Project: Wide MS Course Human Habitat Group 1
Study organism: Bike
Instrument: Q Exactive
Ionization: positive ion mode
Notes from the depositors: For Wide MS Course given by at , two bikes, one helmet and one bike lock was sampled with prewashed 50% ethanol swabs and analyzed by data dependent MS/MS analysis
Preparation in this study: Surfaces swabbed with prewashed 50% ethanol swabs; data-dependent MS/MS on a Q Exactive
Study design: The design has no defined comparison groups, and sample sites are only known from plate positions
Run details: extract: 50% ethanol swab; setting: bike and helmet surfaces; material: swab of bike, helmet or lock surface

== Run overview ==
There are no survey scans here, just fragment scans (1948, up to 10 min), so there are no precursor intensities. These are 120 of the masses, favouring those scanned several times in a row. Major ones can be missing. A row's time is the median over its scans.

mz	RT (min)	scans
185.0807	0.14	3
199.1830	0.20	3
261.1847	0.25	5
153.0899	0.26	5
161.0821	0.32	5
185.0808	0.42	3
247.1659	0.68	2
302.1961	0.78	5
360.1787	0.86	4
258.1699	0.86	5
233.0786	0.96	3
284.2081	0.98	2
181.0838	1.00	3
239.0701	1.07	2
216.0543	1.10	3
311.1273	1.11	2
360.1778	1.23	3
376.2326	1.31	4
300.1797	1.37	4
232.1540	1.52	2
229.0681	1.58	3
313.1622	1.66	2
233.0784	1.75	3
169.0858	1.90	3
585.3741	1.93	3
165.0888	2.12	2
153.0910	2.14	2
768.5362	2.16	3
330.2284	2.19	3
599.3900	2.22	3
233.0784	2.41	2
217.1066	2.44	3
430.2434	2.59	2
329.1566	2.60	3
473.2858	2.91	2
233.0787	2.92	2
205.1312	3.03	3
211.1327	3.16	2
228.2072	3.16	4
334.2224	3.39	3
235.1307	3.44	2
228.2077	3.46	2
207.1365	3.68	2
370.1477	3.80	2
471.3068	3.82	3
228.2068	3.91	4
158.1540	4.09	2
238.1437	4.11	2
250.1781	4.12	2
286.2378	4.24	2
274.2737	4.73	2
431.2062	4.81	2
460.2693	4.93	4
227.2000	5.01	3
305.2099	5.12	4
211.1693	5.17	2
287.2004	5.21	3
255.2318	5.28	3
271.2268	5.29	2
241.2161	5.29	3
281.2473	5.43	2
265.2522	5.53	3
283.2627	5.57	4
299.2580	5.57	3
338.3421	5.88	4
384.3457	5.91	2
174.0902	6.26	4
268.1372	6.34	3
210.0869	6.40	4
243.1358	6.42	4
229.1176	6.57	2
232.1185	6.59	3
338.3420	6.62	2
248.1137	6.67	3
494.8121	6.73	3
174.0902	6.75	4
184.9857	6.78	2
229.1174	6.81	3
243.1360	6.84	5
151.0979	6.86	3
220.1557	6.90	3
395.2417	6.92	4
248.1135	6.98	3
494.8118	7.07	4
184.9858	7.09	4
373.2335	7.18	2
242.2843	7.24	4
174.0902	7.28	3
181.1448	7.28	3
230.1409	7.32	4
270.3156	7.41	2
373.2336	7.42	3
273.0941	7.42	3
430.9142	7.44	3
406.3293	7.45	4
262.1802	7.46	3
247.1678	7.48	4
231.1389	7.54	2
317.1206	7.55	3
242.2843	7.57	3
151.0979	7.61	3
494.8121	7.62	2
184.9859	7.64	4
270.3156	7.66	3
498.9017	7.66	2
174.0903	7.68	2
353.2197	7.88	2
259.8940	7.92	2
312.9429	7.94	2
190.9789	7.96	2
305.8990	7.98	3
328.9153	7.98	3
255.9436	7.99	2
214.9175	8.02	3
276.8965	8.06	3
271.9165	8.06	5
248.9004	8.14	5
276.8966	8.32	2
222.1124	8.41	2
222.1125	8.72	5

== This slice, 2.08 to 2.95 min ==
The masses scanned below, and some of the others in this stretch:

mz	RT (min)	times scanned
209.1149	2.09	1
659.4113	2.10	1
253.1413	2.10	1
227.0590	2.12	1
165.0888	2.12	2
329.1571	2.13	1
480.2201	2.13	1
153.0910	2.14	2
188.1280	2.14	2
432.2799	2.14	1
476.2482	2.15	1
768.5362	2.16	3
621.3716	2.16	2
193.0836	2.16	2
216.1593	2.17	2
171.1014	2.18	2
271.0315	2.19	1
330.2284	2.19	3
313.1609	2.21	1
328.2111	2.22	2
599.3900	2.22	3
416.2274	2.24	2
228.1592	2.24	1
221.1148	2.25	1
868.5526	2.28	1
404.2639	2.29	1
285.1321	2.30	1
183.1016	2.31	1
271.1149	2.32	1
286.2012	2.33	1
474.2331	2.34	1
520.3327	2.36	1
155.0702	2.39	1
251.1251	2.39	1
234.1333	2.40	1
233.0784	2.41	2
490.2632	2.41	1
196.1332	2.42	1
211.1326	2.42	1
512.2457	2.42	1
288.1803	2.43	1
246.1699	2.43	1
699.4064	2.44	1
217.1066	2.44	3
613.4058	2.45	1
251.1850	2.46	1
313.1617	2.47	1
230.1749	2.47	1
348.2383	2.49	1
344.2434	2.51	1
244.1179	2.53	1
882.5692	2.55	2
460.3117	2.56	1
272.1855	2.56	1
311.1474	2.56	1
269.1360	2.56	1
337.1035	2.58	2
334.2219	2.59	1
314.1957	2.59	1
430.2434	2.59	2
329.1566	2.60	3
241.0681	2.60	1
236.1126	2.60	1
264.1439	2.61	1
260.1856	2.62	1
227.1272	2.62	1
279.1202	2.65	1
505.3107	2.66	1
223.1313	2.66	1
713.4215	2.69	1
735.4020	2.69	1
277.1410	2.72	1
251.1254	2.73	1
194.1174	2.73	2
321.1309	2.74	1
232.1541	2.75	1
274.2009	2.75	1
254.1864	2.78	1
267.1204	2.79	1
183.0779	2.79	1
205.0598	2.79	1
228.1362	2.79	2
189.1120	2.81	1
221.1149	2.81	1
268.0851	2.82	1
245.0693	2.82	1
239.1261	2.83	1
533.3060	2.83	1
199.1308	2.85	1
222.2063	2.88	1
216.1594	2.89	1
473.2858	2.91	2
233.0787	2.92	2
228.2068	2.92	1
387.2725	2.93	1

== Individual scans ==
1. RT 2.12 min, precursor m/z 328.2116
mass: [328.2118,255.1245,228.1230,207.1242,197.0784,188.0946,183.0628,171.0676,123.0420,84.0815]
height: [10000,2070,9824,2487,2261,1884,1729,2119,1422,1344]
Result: Low-mass fragments fit 84.0815 C5H10N+. No formula scored well. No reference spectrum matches.

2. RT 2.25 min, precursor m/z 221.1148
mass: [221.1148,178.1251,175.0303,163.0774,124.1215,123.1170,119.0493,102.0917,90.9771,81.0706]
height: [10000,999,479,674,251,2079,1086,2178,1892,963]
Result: The ion is C11H18NaO3+. This ion alone may not settle the call.

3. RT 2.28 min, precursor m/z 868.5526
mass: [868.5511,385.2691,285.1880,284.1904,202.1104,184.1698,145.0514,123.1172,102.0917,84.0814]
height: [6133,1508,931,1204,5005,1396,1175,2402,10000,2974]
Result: Low-mass fragments fit 145.0514 C7H5N4+, 123.1172 C9H15+, 102.0917 C5H12NO+, 84.0814 C5H10N+. No formula scored well. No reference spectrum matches.

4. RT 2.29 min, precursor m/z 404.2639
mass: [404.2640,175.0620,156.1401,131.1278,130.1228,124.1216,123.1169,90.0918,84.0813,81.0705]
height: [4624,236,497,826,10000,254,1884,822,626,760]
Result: Peaks explained: 130.1228 C7H16NO+, 123.1169 C9H15+, 90.0918 C4H12NO+, 81.0705 C6H9+. Ion formula probably C20H38NO7+. (p = 0.61)

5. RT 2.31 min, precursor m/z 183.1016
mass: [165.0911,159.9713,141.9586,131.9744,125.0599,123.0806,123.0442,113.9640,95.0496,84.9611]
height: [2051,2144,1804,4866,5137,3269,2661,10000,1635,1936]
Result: Precursor loses H2O to 165.0911, C2H4O2 to 123.0806. Peaks explained: 125.0599 C7H9O2+, 123.0806 C8H11O+. C10H15O3+; most likely C10H14O3 as [M+H]+. No structure assigned. Much of the strong signal is not assigned to this ion.

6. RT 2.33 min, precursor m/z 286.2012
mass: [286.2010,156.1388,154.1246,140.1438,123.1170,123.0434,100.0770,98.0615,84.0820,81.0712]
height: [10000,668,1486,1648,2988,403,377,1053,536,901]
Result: Precursor loses C6H10O4 to 140.1438. Assigned product ions: 140.1438 C9H18N+, 123.1170 C9H15+. Ion formula probably C15H28NO4+. (p = 0.63)

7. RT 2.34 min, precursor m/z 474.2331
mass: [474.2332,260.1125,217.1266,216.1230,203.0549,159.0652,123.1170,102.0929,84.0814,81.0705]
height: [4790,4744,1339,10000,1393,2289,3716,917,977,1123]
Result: Fragment formulas: 216.1230 C10H18NO4+, 159.0652 C7H11O4+, 123.1170 C9H15+. Ion formula probably C22H36NO10+. (p = 0.70)

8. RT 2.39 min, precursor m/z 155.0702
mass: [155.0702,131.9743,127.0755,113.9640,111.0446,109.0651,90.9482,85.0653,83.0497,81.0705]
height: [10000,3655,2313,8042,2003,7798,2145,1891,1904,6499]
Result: Precursor loses CO to 127.0755, CH2O2 to 109.0651, C2H2O3 to 81.0705. Fragment formulas: 127.0755 C7H11O2+, 111.0446 C6H7O2+, 109.0651 C7H9O+, 81.0705 C6H9+. The ion is C8H11O3+. Possibly formed in the source. (p = 0.95)

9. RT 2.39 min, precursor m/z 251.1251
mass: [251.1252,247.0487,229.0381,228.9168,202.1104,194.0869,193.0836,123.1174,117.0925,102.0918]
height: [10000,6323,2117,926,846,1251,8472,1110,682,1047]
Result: Ion formula probably C12H20NaO4+. This ion alone may not settle the call.

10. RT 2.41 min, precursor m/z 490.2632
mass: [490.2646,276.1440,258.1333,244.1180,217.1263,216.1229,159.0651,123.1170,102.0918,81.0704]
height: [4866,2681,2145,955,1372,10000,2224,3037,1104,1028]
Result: Low-mass fragments fit 123.1170 C9H15+, 102.0918 C5H12NO+, 81.0704 C6H9+. No formula scored well. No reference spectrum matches.

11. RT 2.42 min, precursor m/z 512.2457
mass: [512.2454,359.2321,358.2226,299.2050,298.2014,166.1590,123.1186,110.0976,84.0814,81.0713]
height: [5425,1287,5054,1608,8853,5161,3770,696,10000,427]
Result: Low-mass fragments fit 166.1590 C11H20N+, 84.0814 C5H10N+. No formula scored well. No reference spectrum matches.

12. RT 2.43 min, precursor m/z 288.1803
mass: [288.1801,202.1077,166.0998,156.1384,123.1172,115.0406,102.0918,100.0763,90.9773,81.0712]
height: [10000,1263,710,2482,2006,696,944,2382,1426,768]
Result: Precursor loses C5H8O4 to 156.1384. Tentative formulas, best first: C14H26NO5+ 0.56. Top candidate: [M+H]+ of C14H25NO5. If C14H26NO5+: fragments: 156.1384 C9H18NO+, 100.0763 C5H10NO+. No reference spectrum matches.

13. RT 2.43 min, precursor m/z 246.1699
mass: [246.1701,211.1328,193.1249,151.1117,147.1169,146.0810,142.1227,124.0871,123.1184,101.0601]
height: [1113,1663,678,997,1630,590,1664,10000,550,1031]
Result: Precursor loses H2O + NH3 to 211.1328. The ion is C12H24NO4+. This scan alone may not settle the call.

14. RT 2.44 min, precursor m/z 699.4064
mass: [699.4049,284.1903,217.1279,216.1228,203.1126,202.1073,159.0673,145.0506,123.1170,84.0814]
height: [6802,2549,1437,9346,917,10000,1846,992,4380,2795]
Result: Low-mass fragments fit 159.0673 C8H7N4+, 123.1170 C9H15+, 84.0814 C5H10N+. No formula scored well. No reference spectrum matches.

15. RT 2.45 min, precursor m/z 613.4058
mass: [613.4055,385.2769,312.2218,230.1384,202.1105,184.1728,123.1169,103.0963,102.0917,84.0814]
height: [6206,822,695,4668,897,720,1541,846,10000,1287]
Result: Assigned product ions: 230.1384 C11H20NO4+, 102.0917 C5H12NO+. C32H57N2O9+; most likely C32H56N2O9 as [M+H]+. No structure assigned. (p = 0.75). Class: Carboxylic acids and derivatives.
Chance of each structure for C32H56N2O9 [M+H]+:
CCOC(=O)CCC(=O)OCCN1C(C)(C)CC(OC(=O)CCC(=O)OC2CC(C)(C)N(CCO)C(C)(C)C2)CC1(C)C (in silico), p=0.16
something else, p=0.84

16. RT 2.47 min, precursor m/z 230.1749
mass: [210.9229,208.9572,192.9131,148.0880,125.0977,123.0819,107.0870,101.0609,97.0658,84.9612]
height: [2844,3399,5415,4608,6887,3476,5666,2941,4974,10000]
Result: Peaks explained: 101.0609 C5H9O2+, 97.0658 C6H9O+. Ion formula probably C12H24NO3+.

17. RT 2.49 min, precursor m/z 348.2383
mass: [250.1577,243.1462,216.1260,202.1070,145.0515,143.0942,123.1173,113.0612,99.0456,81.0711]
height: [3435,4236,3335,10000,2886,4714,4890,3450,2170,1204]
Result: Ion formula probably C17H34NO6+. This ion alone may not settle the call. (p = 0.51)

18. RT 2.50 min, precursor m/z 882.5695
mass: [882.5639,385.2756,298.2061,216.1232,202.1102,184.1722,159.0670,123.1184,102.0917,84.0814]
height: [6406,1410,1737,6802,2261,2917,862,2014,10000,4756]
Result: Low-mass fragments fit 159.0670 C8H7N4+, 102.0917 C5H12NO+, 84.0814 C5H10N+. No formula scored well. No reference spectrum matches.

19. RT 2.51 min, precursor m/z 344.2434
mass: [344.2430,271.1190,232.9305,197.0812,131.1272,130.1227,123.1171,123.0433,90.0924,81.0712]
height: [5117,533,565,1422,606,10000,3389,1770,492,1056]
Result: Ion formula probably C18H34NO5+. The call may need more than this one scan. (p = 0.75)

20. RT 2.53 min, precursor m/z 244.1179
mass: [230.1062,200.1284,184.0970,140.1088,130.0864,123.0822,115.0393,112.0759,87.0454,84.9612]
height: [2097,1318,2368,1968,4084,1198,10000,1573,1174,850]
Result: Precursor loses CO2 to 200.1284, C2H4O2 to 184.0970, C5H8O4 to 112.0759. Tentative formulas, best first: C11H18NO5+ 0.52. Top candidate: [M+H]+ of C11H17NO5. If C11H18NO5+: peaks explained: 184.0970 C9H14NO3+, 130.0864 C6H12NO2+, 115.0393 C5H7O3+. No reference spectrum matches.

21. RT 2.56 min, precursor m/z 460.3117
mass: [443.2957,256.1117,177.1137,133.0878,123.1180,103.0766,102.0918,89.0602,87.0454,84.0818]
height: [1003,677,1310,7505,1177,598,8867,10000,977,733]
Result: The ion is C20H46NO10+. (p = 0.97) Class: Organooxygen compounds. This scan alone may not settle the call.

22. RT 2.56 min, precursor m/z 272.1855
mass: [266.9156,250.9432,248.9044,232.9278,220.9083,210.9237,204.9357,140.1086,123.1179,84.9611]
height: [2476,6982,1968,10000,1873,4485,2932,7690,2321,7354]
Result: The ion is C14H26NO4+. This scan alone may not settle the call. Much of the strong signal is not assigned to this ion.

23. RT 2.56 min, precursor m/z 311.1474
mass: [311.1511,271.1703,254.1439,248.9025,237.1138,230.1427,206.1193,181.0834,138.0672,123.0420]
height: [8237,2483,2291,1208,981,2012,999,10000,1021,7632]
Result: Ion formula probably C16H23O6+. The call may need more than this one scan. Much of the strong signal is not assigned to this ion.

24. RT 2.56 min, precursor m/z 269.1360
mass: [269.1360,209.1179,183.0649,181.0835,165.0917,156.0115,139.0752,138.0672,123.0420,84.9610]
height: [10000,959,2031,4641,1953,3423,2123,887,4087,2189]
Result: No formula scored well. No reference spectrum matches.

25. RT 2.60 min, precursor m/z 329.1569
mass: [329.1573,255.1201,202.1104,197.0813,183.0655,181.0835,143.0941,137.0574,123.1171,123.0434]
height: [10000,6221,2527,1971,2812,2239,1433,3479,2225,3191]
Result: Low-mass fragments fit 123.1171 C9H15+. No formula scored well. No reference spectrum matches.

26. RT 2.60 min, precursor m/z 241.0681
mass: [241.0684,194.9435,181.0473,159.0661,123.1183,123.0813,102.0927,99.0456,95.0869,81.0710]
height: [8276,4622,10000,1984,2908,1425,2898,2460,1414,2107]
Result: Precursor loses C2H4O2 to 181.0473. Assigned product ions: 181.0473 C7H10NaO4+, 159.0661 C7H11O4+, 81.0710 C6H9+. C9H14NaO6+; most likely C9H14O6 as [M+Na]+. No structure assigned.

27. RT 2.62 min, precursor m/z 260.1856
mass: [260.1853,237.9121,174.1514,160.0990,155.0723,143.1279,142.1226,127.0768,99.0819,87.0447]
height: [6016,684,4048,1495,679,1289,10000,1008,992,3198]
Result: The ion is C13H26NO4+. This scan alone may not settle the call. (p = 0.98)

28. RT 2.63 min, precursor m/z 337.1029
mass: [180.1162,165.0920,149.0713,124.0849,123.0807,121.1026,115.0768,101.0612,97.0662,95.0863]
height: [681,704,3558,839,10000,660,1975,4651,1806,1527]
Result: Low-mass fragments fit 165.0920 C10H13O2+, 123.0807 C8H11O+, 95.0863 C7H11+. No formula scored well. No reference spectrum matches.

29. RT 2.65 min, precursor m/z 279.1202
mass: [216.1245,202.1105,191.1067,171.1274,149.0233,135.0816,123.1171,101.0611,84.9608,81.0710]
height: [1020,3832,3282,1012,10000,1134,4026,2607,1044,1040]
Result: Low-mass fragments fit 123.1171 C9H15+. No formula scored well. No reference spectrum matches.

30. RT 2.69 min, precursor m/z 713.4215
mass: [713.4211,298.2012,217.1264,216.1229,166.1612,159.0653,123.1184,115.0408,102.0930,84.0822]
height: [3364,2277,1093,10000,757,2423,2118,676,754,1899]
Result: Assigned product ions: 298.2012 C16H28NO4+, 216.1229 C10H18NO4+, 159.0653 C7H11O4+. Ion formula probably C36H61N2O12+. (p = 0.67)

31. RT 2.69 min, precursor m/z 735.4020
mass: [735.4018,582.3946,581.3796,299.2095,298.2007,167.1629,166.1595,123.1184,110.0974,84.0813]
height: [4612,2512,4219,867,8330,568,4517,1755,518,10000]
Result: Low-mass fragments fit 166.1595 C11H20N+, 110.0974 C7H12N+, 84.0813 C5H10N+. No formula scored well. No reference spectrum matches.

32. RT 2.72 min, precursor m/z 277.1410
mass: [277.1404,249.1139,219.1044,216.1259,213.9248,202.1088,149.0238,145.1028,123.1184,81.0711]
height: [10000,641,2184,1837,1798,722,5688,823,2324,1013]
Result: The ion is C14H22NaO4+. This ion alone may not settle the call.

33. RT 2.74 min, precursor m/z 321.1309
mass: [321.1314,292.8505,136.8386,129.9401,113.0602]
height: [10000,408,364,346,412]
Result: Ion formula probably C15H22NaO6+. This ion alone may not settle the call.

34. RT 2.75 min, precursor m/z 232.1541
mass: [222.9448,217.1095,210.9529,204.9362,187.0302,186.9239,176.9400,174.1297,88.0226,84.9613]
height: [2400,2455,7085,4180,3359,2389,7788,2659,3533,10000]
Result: No formula scored well. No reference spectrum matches.

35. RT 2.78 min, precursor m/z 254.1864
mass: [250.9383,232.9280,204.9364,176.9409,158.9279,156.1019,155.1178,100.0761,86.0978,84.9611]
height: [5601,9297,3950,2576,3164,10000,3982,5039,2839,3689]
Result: Low-mass fragments fit 100.0761 C5H10NO+. No formula scored well. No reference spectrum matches.

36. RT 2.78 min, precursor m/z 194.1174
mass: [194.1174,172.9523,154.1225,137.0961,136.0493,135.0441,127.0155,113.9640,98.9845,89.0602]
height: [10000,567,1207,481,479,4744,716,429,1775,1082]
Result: Precursor loses C3H9N to 135.0441. Peaks explained: 137.0961 C9H13O+, 135.0441 C8H7O2+. C11H16NO2+; most likely C11H15NO2 as [M+H]+. No structure assigned. (p = 0.84)

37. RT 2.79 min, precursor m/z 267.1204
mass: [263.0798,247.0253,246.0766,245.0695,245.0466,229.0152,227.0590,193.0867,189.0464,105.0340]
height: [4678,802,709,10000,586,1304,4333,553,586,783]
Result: Ion formula probably C12H20NaO5+. This ion alone may not settle the call. Much of the strong signal is not assigned to this ion.

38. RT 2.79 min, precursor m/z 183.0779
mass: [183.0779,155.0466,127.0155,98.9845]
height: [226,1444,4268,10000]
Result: Precursor loses C2H4 to 155.0466, C4H8 to 127.0155. [M+H]+ of C6H15O4P; probably Triethyl phosphate, CCOP(=O)(OCC)OCC or a near isomer. (p = 0.76). Class: Organic phosphoric acids and derivatives.
Chance of each structure for C6H15O4P [M+H]+:
Triethyl phosphate, CCOP(=O)(OCC)OCC, p=0.49
something else, p=0.51

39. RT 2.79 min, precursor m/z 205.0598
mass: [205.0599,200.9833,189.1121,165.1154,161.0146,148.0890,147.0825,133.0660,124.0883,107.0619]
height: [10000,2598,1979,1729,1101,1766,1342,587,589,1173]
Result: Appears at about the same time as scan 38, and the two masses fit one molecule, C6H15O4P, as [M+H]+ there and [M+Na]+ here. So this ion is probably C6H15NaO4P+.

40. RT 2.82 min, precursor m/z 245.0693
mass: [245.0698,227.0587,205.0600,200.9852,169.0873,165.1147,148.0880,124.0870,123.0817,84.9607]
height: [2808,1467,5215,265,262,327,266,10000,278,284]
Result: Precursor loses H2O to 227.0587. Low-mass fragments fit 124.0870 C6H10N3+. No formula scored well. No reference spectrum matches.

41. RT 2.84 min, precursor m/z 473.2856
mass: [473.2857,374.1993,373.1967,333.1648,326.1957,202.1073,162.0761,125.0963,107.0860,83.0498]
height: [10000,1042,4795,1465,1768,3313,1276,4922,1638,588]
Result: Low-mass fragments fit 125.0963 C8H13O+, 107.0860 C8H11+, 83.0498 C5H7O+. No formula scored well. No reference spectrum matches.

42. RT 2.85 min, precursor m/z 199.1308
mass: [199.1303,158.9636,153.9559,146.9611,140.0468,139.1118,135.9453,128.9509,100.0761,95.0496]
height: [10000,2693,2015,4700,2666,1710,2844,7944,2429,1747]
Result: No formula scored well. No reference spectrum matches.

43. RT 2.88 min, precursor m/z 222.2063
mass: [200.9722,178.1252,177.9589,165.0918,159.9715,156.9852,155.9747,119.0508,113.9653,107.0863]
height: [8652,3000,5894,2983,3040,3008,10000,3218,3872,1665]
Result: No formula scored well. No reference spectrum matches.

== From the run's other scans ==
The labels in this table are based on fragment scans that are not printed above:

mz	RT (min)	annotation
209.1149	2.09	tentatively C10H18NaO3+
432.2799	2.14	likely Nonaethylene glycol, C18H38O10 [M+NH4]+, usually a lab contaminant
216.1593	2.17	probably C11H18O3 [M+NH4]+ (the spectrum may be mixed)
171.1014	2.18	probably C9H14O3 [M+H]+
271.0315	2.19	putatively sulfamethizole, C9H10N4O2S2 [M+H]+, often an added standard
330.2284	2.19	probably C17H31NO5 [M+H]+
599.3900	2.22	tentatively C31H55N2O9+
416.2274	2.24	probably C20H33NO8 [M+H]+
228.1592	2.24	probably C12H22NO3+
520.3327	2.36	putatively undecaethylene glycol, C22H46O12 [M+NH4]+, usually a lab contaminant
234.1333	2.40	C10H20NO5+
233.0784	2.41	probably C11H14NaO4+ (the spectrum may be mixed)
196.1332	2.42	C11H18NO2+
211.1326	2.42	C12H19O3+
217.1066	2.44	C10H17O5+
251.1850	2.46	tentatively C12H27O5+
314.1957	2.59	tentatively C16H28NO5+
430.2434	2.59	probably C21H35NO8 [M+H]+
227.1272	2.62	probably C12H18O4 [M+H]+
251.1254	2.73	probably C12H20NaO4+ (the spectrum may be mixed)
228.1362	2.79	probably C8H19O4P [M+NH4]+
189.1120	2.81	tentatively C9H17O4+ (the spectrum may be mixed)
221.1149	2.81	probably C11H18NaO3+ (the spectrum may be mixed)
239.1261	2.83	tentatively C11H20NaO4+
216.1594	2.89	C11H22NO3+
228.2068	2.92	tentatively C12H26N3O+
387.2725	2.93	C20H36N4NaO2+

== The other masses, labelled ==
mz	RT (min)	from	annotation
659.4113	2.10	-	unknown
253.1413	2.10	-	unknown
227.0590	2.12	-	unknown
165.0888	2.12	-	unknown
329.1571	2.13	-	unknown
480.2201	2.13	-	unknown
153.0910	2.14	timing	probably [M+H-H2O]+ of the molecule that gives 171.1014 (C9H14O3)
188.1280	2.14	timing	probably [M+NH4]+ of the molecule that gives 171.1014 (C9H14O3)
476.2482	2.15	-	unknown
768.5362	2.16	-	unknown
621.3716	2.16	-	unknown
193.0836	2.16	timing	probably [M+Na]+ of the molecule that gives 171.1014 (C9H14O3)
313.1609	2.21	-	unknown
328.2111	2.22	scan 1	unknown
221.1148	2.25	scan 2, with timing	probably [M+Na]+ of the molecule that gives 216.1593 (C11H18O3)
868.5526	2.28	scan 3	unknown
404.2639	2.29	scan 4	tentatively C20H38NO7+
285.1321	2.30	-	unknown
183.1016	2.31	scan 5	probably C10H14O3 [M+H]+ (the spectrum may be mixed)
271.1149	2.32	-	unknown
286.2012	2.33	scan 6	tentatively C15H28NO4+
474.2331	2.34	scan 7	tentatively C22H36NO10+
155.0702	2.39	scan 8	C8H11O3+
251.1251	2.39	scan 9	tentatively C12H20NaO4+
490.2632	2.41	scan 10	unknown
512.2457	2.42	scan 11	unknown
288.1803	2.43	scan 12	unknown
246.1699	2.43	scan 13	probably C12H24NO4+
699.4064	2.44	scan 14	unknown
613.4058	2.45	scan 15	probably C32H56N2O9 [M+H]+
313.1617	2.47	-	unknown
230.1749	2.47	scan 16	tentatively C12H24NO3+
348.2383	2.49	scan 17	tentatively C17H34NO6+
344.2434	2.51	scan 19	tentatively C18H34NO5+
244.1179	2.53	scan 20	unknown
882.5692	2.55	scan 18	unknown
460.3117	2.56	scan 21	probably C20H46NO10+
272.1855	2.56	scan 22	probably C14H26NO4+ (the spectrum may be mixed)
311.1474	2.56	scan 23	tentatively C16H23O6+ (the spectrum may be mixed)
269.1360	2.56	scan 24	unknown
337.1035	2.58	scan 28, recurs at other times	unknown (perhaps background, or a peak's tail)
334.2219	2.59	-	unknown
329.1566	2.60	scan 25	unknown
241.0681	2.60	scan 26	probably C9H14O6 [M+Na]+
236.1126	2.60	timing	probably [M+NH4]+ of the molecule that gives 241.0681 (C9H14O6)
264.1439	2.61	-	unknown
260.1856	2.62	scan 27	probably C13H26NO4+
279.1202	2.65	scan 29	unknown
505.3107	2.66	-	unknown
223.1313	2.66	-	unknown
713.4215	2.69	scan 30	tentatively C36H61N2O12+
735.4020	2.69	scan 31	unknown
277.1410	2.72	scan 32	probably C14H22NaO4+
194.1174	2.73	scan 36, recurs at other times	probably C11H15NO2 [M+H]+ (perhaps background, or a peak's tail)
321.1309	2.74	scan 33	tentatively C15H22NaO6+
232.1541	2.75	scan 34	unknown
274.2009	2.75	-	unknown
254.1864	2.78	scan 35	unknown
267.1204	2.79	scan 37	tentatively C12H20NaO5+ (the spectrum may be mixed)
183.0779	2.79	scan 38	likely Triethyl phosphate or an isomer, C6H15O4P [M+H]+, usually a lab contaminant
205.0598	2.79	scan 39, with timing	probably [M+Na]+ of the molecule that gives 183.0779 (likely Triethyl phosphate or an isomer), usually a lab contaminant
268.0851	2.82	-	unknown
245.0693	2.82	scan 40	unknown
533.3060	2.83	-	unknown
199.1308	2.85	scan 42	unknown
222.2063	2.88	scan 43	unknown
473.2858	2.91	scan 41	unknown
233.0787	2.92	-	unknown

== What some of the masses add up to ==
- At 2.17 min, 2 masses probably come from one molecule, C11H18O3: 216.1593 [M+NH4]+ and 221.1148 [M+Na]+.
- At 2.18 min, 4 masses probably come from one molecule, C9H14O3: 171.1014 [M+H]+, 193.0836 [M+Na]+, 188.1280 [M+NH4]+ and 153.0910 [M+H-H2O]+.
- At 2.60 min, 2 masses probably come from one molecule, C9H14O6: 241.0681 [M+Na]+ and 236.1126 [M+NH4]+.
- At 2.79 min, 2 masses probably come from one molecule, likely Triethyl phosphate or an isomer (C6H15O4P), usually a lab contaminant: 183.0779 [M+H]+ and 205.0598 [M+Na]+.